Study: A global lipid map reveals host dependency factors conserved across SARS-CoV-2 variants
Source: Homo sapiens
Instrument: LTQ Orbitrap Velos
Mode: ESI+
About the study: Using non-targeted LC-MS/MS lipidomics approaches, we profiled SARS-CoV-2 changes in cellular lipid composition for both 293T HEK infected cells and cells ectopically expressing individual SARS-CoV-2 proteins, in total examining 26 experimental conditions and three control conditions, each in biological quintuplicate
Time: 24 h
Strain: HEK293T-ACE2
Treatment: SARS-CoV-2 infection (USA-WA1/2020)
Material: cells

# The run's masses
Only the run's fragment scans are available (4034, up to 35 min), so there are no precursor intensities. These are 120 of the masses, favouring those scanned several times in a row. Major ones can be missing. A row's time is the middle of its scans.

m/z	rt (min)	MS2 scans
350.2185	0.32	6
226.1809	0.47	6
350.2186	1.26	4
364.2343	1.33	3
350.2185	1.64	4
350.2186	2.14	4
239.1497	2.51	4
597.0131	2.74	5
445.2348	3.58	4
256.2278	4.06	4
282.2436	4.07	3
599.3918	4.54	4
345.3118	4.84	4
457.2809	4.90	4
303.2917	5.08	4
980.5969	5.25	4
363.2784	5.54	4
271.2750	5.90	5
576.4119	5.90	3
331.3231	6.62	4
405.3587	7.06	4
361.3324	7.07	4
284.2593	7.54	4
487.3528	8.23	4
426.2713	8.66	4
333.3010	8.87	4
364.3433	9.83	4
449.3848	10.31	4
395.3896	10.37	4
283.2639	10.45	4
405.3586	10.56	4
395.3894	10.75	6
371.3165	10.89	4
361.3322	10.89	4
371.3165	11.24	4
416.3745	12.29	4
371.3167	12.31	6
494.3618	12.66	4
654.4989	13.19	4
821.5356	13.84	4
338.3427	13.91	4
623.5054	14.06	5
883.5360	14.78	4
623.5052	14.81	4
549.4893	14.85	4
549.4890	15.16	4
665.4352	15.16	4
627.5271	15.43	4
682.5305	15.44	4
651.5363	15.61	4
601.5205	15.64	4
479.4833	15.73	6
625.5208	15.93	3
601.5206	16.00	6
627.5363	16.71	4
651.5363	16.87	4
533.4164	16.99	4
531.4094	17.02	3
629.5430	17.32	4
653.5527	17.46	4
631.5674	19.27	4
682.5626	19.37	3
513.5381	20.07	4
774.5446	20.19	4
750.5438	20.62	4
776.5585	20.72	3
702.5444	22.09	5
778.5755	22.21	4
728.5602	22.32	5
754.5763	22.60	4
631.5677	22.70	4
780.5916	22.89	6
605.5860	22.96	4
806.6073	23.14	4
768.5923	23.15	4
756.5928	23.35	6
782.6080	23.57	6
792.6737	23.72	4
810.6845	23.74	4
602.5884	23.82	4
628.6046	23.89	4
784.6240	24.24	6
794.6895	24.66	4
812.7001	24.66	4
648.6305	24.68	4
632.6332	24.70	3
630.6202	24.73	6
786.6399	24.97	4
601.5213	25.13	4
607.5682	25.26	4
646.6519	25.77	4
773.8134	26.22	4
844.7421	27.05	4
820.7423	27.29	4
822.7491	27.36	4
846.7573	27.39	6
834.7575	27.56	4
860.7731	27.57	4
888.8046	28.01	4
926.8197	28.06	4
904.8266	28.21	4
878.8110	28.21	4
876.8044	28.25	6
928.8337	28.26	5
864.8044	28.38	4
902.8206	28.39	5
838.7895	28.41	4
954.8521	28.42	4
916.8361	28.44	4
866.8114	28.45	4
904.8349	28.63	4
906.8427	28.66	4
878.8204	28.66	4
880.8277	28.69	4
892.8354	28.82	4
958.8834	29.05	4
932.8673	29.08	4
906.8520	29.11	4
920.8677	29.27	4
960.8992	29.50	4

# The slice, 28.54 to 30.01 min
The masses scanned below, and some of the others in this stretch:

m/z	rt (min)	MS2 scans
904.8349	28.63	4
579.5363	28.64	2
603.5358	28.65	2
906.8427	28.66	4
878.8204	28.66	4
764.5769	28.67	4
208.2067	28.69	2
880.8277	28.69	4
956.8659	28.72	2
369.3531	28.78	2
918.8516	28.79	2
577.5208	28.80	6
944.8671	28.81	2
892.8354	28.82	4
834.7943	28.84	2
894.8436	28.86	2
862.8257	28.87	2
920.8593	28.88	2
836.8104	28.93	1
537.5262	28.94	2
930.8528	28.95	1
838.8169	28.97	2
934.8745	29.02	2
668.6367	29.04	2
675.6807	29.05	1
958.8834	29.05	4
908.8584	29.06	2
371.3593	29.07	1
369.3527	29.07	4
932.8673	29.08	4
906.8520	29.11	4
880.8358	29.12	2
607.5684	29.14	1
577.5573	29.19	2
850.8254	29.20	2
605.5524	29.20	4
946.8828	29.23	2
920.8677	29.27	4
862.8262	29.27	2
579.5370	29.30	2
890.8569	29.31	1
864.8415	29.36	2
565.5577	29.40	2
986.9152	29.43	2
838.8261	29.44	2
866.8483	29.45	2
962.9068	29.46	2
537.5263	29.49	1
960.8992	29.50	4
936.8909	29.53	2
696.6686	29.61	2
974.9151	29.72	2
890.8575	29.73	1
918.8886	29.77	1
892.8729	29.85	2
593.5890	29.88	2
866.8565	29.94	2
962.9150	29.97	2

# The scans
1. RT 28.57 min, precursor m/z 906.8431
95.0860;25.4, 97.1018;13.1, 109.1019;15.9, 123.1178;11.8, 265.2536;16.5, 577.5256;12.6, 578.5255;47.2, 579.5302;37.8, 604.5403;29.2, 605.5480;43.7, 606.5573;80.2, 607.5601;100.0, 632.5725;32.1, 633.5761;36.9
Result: Ion formula C57H110NO6+; adduct and structure open. The selected precursor is its M+2 isotope peak.

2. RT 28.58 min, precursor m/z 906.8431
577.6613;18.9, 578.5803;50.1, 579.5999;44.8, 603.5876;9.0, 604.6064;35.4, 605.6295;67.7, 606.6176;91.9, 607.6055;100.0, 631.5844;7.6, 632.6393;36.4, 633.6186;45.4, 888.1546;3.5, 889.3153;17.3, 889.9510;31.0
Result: Ion formula C57H110NO6+; adduct and structure open. The selected precursor is its M+2 isotope peak.

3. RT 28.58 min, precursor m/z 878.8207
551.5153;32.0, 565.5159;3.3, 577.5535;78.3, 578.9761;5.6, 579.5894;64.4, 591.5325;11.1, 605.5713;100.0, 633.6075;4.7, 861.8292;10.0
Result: Best ion formula, uncertain: C55H108NO6+. This scan alone may not settle the call.

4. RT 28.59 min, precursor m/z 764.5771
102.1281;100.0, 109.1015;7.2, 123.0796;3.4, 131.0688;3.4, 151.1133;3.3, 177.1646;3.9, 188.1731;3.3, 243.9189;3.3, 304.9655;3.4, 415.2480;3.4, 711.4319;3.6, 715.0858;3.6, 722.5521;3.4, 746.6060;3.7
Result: By mass alone: 109.1015 C8H13+, 102.1281 C6H16N+.

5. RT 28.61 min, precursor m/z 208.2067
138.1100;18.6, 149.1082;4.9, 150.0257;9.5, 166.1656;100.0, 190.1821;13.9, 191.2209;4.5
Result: Best ion formula, uncertain: C14H26N+. Some main peaks are unassigned, so the spectrum may be mixed.

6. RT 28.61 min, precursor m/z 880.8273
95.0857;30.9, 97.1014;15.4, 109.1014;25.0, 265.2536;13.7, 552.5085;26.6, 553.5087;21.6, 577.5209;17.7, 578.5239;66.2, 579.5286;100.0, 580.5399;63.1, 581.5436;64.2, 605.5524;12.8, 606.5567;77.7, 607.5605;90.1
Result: Best ion formula, uncertain: C55H108NO6+. The selected precursor is its M+2 isotope peak.

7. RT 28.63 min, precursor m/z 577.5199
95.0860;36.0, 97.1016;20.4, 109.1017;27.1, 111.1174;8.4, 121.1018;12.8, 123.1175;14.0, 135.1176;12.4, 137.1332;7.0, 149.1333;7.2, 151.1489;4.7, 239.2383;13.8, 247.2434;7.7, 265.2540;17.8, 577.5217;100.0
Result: Ion formula C37H69O4+; adduct and structure open. Likely class: Glycerolipids.
Peaks: 95.0860 C7H11+; 97.1016 C7H13+; 109.1017 C8H13+; 111.1174 C8H15+; 121.1018 C9H13+; 123.1175 C9H15+; 135.1176 C10H15+; 137.1332 C10H17+; 149.1333 C11H17+; 151.1489 C11H19+; 239.2383 C16H31O+; 247.2434 C18H31+; 265.2540 C18H33O+; 577.5217 C37H69O4+ (precursor)

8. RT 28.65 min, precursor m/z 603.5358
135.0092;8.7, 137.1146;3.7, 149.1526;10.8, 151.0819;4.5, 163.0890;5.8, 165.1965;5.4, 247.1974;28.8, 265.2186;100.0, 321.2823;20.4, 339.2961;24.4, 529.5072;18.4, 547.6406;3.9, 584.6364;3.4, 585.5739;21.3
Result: Best ion formula, uncertain: C39H71O4+.

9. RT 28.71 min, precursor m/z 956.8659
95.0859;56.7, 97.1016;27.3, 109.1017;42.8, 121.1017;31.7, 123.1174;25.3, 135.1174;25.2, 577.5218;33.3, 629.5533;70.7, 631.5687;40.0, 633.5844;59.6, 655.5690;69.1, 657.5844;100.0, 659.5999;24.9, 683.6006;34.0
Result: Lipid: TG 58:4 (C61H110O6, [M+NH4]+).
Peaks: 95.0859 C7H11+; 97.1016 C7H13+; 109.1017 C8H13+; 121.1017 C9H13+; 123.1174 C9H15+; 135.1174 C10H15+; 577.5218 C37H69O4+; 629.5533 C41H73O4+; 631.5687 C41H75O4+; 633.5844 C41H77O4+; 655.5690 C43H75O4+; 657.5844 C43H77O4+; 659.5999 C43H79O4+; 683.6006 C45H79O4+

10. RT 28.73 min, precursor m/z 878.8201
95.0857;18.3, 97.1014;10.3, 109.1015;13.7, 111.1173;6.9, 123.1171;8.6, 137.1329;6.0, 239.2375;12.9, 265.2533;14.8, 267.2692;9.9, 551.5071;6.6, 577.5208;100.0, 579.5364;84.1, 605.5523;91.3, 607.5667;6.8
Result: [M+NH4]+ of TG 52:1, C55H104O6 (rule-based lipid annotation).
Peaks: 95.0857 C7H11+; 97.1014 C7H13+; 109.1015 C8H13+; 111.1173 C8H15+; 123.1171 C9H15+; 137.1329 C10H17+; 239.2375 C16H31O+; 265.2533 C18H33O+; 267.2692 C18H35O+; 551.5071 C35H67O4+; 577.5208 C37H69O4+; 579.5364 C37H71O4+; 605.5523 C39H73O4+; 607.5667 C39H75O4+

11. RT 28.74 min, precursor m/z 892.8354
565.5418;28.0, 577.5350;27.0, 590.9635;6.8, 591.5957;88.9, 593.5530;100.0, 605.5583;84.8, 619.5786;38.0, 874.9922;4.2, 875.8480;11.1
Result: Ion formula C56H110NO6+; adduct and structure open. Likely class: Glycerolipids.
Peaks: 593.5530 C38H73O4+

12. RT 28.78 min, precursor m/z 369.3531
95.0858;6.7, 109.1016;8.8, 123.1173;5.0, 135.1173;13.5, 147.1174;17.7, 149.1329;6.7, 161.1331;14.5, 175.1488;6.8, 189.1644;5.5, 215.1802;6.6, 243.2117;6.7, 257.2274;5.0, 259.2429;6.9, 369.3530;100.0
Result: Ion formula C27H45+; adduct and structure open. Likely class: Steroids and steroid derivatives.
Peaks: 95.0858 C7H11+; 109.1016 C8H13+; 123.1173 C9H15+; 135.1173 C10H15+; 147.1174 C11H15+; 149.1329 C11H17+; 161.1331 C12H17+; 175.1488 C13H19+ loss of C14H26; 189.1644 C14H21+ loss of C13H24; 215.1802 C16H23+ loss of C11H22; 243.2117 C18H27+ loss of C9H18; 257.2274 C19H29+ loss of C8H16; 259.2429 C19H31+ loss of C8H14; 369.3530 C27H45+ (precursor)

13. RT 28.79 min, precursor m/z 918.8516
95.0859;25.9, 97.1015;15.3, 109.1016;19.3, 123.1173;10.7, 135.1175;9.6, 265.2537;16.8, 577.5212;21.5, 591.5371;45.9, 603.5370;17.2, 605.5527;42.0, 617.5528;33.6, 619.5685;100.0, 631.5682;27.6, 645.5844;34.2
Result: Lipid: TG 55:2 (C58H108O6, [M+NH4]+). Sum composition; the individual chains are not resolved.
Peaks: 95.0859 C7H11+; 97.1015 C7H13+; 109.1016 C8H13+; 123.1173 C9H15+; 135.1175 C10H15+; 265.2537 C18H33O+; 577.5212 C37H69O4+; 591.5371 C38H71O4+; 603.5370 C39H71O4+; 605.5527 C39H73O4+; 617.5528 C40H73O4+; 619.5685 C40H75O4+; 631.5682 C41H75O4+; 645.5844 C42H77O4+

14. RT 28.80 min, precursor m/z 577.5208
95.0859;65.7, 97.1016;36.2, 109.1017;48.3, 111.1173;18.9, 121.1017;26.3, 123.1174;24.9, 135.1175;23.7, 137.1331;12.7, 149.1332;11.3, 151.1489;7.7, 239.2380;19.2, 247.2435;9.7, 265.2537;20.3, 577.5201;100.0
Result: Ion formula C37H69O4+; adduct and structure open. Likely class: Glycerolipids.
Peaks: 95.0859 C7H11+; 97.1016 C7H13+; 109.1017 C8H13+; 111.1173 C8H15+; 121.1017 C9H13+; 123.1174 C9H15+; 135.1175 C10H15+; 137.1331 C10H17+; 149.1332 C11H17+; 151.1489 C11H19+; 239.2380 C16H31O+; 247.2435 C18H31+; 265.2537 C18H33O+; 577.5201 C37H69O4+ (precursor)

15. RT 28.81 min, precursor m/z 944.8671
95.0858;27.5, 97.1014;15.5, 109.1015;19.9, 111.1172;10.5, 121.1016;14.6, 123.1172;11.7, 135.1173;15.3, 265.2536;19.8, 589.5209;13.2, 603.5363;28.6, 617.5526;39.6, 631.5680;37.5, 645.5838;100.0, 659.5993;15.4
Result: Lipid: TG 57:3 (C60H110O6, [M+NH4]+). Sum composition; the individual chains are not resolved.
Peaks: 95.0858 C7H11+; 97.1014 C7H13+; 109.1015 C8H13+; 111.1172 C8H15+; 121.1016 C9H13+; 123.1172 C9H15+; 135.1173 C10H15+; 265.2536 C18H33O+; 589.5209 C38H69O4+; 603.5363 C39H71O4+; 617.5526 C40H73O4+; 631.5680 C41H75O4+; 645.5838 C42H77O4+; 659.5993 C43H79O4+

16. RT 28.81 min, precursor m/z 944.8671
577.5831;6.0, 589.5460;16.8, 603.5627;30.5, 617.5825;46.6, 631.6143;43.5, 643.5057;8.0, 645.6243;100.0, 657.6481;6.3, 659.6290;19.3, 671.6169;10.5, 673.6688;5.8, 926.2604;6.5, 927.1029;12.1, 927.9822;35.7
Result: Best ion formula, uncertain: C60H114NO6+.

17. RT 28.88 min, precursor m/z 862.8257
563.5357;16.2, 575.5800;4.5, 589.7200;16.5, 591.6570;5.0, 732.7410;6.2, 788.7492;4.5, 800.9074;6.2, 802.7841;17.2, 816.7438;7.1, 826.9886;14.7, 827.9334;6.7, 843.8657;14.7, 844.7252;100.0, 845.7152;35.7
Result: Best ion formula, uncertain: C55H108NO5+.

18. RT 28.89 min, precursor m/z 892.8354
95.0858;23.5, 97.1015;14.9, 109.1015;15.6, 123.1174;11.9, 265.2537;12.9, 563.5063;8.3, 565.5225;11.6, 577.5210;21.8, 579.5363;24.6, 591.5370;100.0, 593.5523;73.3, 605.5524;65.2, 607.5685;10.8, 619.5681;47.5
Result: Lipid: TG 53:1 (C56H106O6, [M+NH4]+). Only the total of carbons and double bonds is known.
Peaks: 95.0858 C7H11+; 97.1015 C7H13+; 109.1015 C8H13+; 123.1174 C9H15+; 265.2537 C18H33O+; 563.5063 C36H67O4+; 565.5225 C36H69O4+; 577.5210 C37H69O4+; 579.5363 C37H71O4+; 591.5370 C38H71O4+; 593.5523 C38H73O4+; 605.5524 C39H73O4+; 607.5685 C39H75O4+; 619.5681 C40H75O4+

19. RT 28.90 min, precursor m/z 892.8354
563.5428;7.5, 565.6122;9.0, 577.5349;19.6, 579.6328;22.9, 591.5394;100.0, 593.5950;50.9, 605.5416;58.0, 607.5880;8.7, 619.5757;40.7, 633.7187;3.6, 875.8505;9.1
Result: Ion formula C56H110NO6+; adduct and structure open. Likely class: Glycerolipids.
Peaks: 563.5428 C37H71O3+; 591.5394 C38H71O4+; 605.5416 C38H71NO4+•

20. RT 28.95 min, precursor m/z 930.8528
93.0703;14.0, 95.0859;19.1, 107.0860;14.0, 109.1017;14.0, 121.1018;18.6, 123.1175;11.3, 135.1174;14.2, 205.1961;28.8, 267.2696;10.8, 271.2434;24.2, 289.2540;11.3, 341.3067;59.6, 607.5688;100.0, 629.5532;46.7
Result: [M+NH4]+ of TG 56:3, C59H108O6 (rule-based lipid annotation). Sum composition; the individual chains are not resolved.
Peaks: 93.0703 C7H9+; 95.0859 C7H11+; 107.0860 C8H11+; 109.1017 C8H13+; 121.1018 C9H13+; 123.1175 C9H15+; 135.1174 C10H15+; 205.1961 C15H25+; 267.2696 C18H35O+; 271.2434 C20H31+; 289.2540 C20H33O+; 341.3067 C21H41O3+; 607.5688 C39H75O4+; 629.5532 C41H73O4+

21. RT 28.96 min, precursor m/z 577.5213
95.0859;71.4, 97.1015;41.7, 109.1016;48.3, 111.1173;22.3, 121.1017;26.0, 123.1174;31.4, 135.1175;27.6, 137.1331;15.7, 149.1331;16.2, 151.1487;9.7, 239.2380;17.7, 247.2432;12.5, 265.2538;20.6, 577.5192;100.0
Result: Ion formula C37H69O4+; adduct and structure open. Likely class: Glycerolipids.
Peaks: 95.0859 C7H11+; 97.1015 C7H13+; 109.1016 C8H13+; 111.1173 C8H15+; 121.1017 C9H13+; 123.1174 C9H15+; 135.1175 C10H15+; 137.1331 C10H17+; 149.1331 C11H17+; 151.1487 C11H19+; 239.2380 C16H31O+; 247.2432 C18H31+; 265.2538 C18H33O+; 577.5192 C37H69O4+ (precursor)

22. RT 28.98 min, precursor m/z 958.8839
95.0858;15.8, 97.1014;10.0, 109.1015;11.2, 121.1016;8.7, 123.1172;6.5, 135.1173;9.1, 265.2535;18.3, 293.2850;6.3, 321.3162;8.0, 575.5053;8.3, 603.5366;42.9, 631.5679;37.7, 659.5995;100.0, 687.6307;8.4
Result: Lipid: TG 58:3 (C61H112O6, [M+NH4]+). Only the total of carbons and double bonds is known.
Peaks: 95.0858 C7H11+; 97.1014 C7H13+; 109.1015 C8H13+; 121.1016 C9H13+; 123.1172 C9H15+; 135.1173 C10H15+; 265.2535 C18H33O+; 293.2850 C20H37O+; 321.3162 C22H41O+; 575.5053 C37H67O4+; 603.5366 C39H71O4+; 631.5679 C41H75O4+; 659.5995 C43H79O4+; 687.6307 C45H83O4+

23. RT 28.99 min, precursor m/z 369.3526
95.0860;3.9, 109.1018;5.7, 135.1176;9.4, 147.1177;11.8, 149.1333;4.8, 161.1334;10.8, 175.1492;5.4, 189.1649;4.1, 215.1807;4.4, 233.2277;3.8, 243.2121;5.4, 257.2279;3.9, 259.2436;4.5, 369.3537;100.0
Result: Ion formula C27H45+; adduct and structure open. Likely class: Steroids and steroid derivatives.
Peaks: 95.0860 C7H11+; 109.1018 C8H13+; 135.1176 C10H15+; 147.1177 C11H15+; 149.1333 C11H17+; 161.1334 C12H17+; 175.1492 C13H19+ loss of C14H26; 189.1649 C14H21+ loss of C13H24; 215.1807 C16H23+ loss of C11H22; 233.2277 C17H29+ loss of C10H16; 243.2121 C18H27+ loss of C9H18; 257.2279 C19H29+ loss of C8H16; 259.2436 C19H31+ loss of C8H14; 369.3537 C27H45+ (precursor)

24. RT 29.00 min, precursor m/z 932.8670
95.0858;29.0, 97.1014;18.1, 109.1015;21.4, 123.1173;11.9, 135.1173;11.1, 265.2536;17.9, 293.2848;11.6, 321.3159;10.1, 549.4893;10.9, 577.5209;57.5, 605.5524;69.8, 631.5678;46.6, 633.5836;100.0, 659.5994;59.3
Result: Level 3: TG 56:2 | C59H110O6 | [M+NH4]+.
Peaks: 95.0858 C7H11+; 97.1014 C7H13+; 109.1015 C8H13+; 123.1173 C9H15+; 135.1173 C10H15+; 265.2536 C18H33O+; 293.2848 C20H37O+; 321.3159 C22H41O+; 549.4893 C35H65O4+; 577.5209 C37H69O4+; 605.5524 C39H73O4+; 631.5678 C41H75O4+; 633.5836 C41H77O4+; 659.5994 C43H79O4+

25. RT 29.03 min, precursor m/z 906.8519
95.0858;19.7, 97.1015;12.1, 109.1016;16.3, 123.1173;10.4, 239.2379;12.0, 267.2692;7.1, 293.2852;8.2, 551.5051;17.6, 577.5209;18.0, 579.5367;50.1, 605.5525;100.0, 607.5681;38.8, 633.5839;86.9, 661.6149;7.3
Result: Lipid: TG 54:1 (C57H108O6, [M+NH4]+). Only the total of carbons and double bonds is known.
Peaks: 95.0858 C7H11+; 97.1015 C7H13+; 109.1016 C8H13+; 123.1173 C9H15+; 239.2379 C16H31O+; 267.2692 C18H35O+; 293.2852 C20H37O+; 551.5051 C35H67O4+; 577.5209 C37H69O4+; 579.5367 C37H71O4+; 605.5525 C39H73O4+; 607.5681 C39H75O4+; 633.5839 C41H77O4+; 661.6149 C43H81O4+

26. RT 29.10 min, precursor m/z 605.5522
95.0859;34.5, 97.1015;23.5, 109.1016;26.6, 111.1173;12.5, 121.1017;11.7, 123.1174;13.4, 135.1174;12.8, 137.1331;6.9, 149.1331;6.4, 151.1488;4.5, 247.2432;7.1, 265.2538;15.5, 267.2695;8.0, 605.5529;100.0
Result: Ion formula C39H73O4+; adduct and structure open.
Peaks: 95.0859 C7H11+; 97.1015 C7H13+; 109.1016 C8H13+; 111.1173 C8H15+; 121.1017 C9H13+; 123.1174 C9H15+; 135.1174 C10H15+; 137.1331 C10H17+; 149.1331 C11H17+; 151.1488 C11H19+; 247.2432 C18H31+; 265.2538 C18H33O+; 267.2695 C18H35O+; 605.5529 C39H73O4+ (precursor)

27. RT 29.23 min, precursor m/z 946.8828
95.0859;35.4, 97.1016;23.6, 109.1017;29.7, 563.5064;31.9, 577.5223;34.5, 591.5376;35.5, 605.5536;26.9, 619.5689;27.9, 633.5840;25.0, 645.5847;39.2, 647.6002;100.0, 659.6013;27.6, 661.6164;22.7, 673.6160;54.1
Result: Lipid: TG 57:2 (C60H112O6, [M+NH4]+).
Peaks: 95.0859 C7H11+; 97.1016 C7H13+; 109.1017 C8H13+; 563.5064 C36H67O4+; 577.5223 C37H69O4+; 591.5376 C38H71O4+; 605.5536 C39H73O4+; 619.5689 C40H75O4+; 633.5840 C41H77O4+; 645.5847 C42H77O4+; 647.6002 C42H79O4+; 659.6013 C43H79O4+; 661.6164 C43H81O4+; 673.6160 C44H81O4+

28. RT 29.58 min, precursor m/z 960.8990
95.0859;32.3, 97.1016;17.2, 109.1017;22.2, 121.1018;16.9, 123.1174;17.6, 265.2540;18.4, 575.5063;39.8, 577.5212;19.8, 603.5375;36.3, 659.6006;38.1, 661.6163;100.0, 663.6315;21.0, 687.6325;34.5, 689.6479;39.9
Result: triacylglycerol; TG 58:2; C61H114O6; [M+NH4]+. Sum composition; the individual chains are not resolved.
Peaks: 95.0859 C7H11+; 97.1016 C7H13+; 109.1017 C8H13+; 121.1018 C9H13+; 123.1174 C9H15+; 265.2540 C18H33O+; 575.5063 C37H67O4+; 577.5212 C37H69O4+; 603.5375 C39H71O4+; 659.6006 C43H79O4+; 661.6163 C43H81O4+; 663.6315 C43H83O4+; 687.6325 C45H83O4+; 689.6479 C45H85O4+

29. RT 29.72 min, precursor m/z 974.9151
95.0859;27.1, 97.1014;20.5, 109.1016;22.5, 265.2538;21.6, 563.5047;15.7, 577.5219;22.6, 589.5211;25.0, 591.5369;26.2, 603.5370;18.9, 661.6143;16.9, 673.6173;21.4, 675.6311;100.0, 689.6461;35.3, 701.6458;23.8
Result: Lipid: TG 59:2 (C62H116O6, [M+NH4]+).
Peaks: 95.0859 C7H11+; 97.1014 C7H13+; 109.1016 C8H13+; 265.2538 C18H33O+; 563.5047 C36H67O4+; 577.5219 C37H69O4+; 589.5211 C38H69O4+; 591.5369 C38H71O4+; 603.5370 C39H71O4+; 661.6143 C43H81O4+; 673.6173 C44H81O4+; 675.6311 C44H83O4+; 689.6461 C45H85O4+; 701.6458 C46H85O4+

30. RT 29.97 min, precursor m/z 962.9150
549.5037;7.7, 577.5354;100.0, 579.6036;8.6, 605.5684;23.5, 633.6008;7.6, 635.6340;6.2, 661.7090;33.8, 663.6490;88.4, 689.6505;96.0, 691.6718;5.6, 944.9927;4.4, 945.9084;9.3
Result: triacylglycerol; TG 58:1; C61H116O6; [M+NH4]+.
Peaks: 635.6340 C42H83O3+

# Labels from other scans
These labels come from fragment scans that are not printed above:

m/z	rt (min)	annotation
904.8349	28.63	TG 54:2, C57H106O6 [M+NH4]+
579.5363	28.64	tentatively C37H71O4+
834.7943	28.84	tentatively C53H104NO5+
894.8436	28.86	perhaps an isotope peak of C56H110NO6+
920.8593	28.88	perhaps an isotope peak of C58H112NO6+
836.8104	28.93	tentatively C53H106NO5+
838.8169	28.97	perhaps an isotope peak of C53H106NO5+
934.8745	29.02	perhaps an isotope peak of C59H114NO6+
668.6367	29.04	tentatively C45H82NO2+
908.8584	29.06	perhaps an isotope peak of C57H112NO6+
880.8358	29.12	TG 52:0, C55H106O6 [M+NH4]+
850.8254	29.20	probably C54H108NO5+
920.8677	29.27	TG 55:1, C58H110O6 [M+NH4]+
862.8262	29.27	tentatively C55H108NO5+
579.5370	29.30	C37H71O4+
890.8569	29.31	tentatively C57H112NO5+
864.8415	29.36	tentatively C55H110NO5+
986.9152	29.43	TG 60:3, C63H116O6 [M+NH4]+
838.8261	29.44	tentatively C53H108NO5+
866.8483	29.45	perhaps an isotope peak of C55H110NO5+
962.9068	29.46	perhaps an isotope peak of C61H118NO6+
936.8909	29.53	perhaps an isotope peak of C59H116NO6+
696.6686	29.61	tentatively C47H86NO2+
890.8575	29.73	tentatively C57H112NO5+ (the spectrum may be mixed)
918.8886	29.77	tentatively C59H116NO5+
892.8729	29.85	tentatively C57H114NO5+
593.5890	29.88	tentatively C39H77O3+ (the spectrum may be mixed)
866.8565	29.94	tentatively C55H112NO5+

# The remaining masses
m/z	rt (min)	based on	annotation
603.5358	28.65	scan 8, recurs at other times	tentatively C39H71O4+ (perhaps background, or a peak's tail)
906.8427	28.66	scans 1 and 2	perhaps an isotope peak of C57H110NO6+
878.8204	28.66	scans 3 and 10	TG 52:1, C55H104O6 [M+NH4]+
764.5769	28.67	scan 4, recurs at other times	no label (perhaps background, or a peak's tail)
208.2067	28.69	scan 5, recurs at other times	tentatively C14H26N+ (the spectrum may be mixed) (perhaps background, or a peak's tail)
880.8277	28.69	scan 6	perhaps an isotope peak of C55H108NO6+
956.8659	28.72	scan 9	TG 58:4, C61H110O6 [M+NH4]+
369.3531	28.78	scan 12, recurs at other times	C27H45+ (perhaps background, or a peak's tail)
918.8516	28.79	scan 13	TG 55:2, C58H108O6 [M+NH4]+
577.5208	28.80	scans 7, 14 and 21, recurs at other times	C37H69O4+ (perhaps background, or a peak's tail)
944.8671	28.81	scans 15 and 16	TG 57:3, C60H110O6 [M+NH4]+
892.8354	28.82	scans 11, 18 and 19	TG 53:1, C56H106O6 [M+NH4]+
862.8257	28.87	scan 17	tentatively C55H108NO5+
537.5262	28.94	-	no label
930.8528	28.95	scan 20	TG 56:3, C59H108O6 [M+NH4]+
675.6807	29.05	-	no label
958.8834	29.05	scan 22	TG 58:3, C61H112O6 [M+NH4]+
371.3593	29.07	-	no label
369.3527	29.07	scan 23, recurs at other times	C27H45+ (perhaps background, or a peak's tail)
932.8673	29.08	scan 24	TG 56:2, C59H110O6 [M+NH4]+
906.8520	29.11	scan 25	TG 54:1, C57H108O6 [M+NH4]+
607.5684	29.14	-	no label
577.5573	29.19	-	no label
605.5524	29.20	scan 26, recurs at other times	C39H73O4+ (perhaps background, or a peak's tail)
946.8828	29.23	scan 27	TG 57:2, C60H112O6 [M+NH4]+
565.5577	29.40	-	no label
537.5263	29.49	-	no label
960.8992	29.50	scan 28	TG 58:2, C61H114O6 [M+NH4]+
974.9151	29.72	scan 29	TG 59:2, C62H116O6 [M+NH4]+
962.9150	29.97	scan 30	TG 58:1, C61H116O6 [M+NH4]+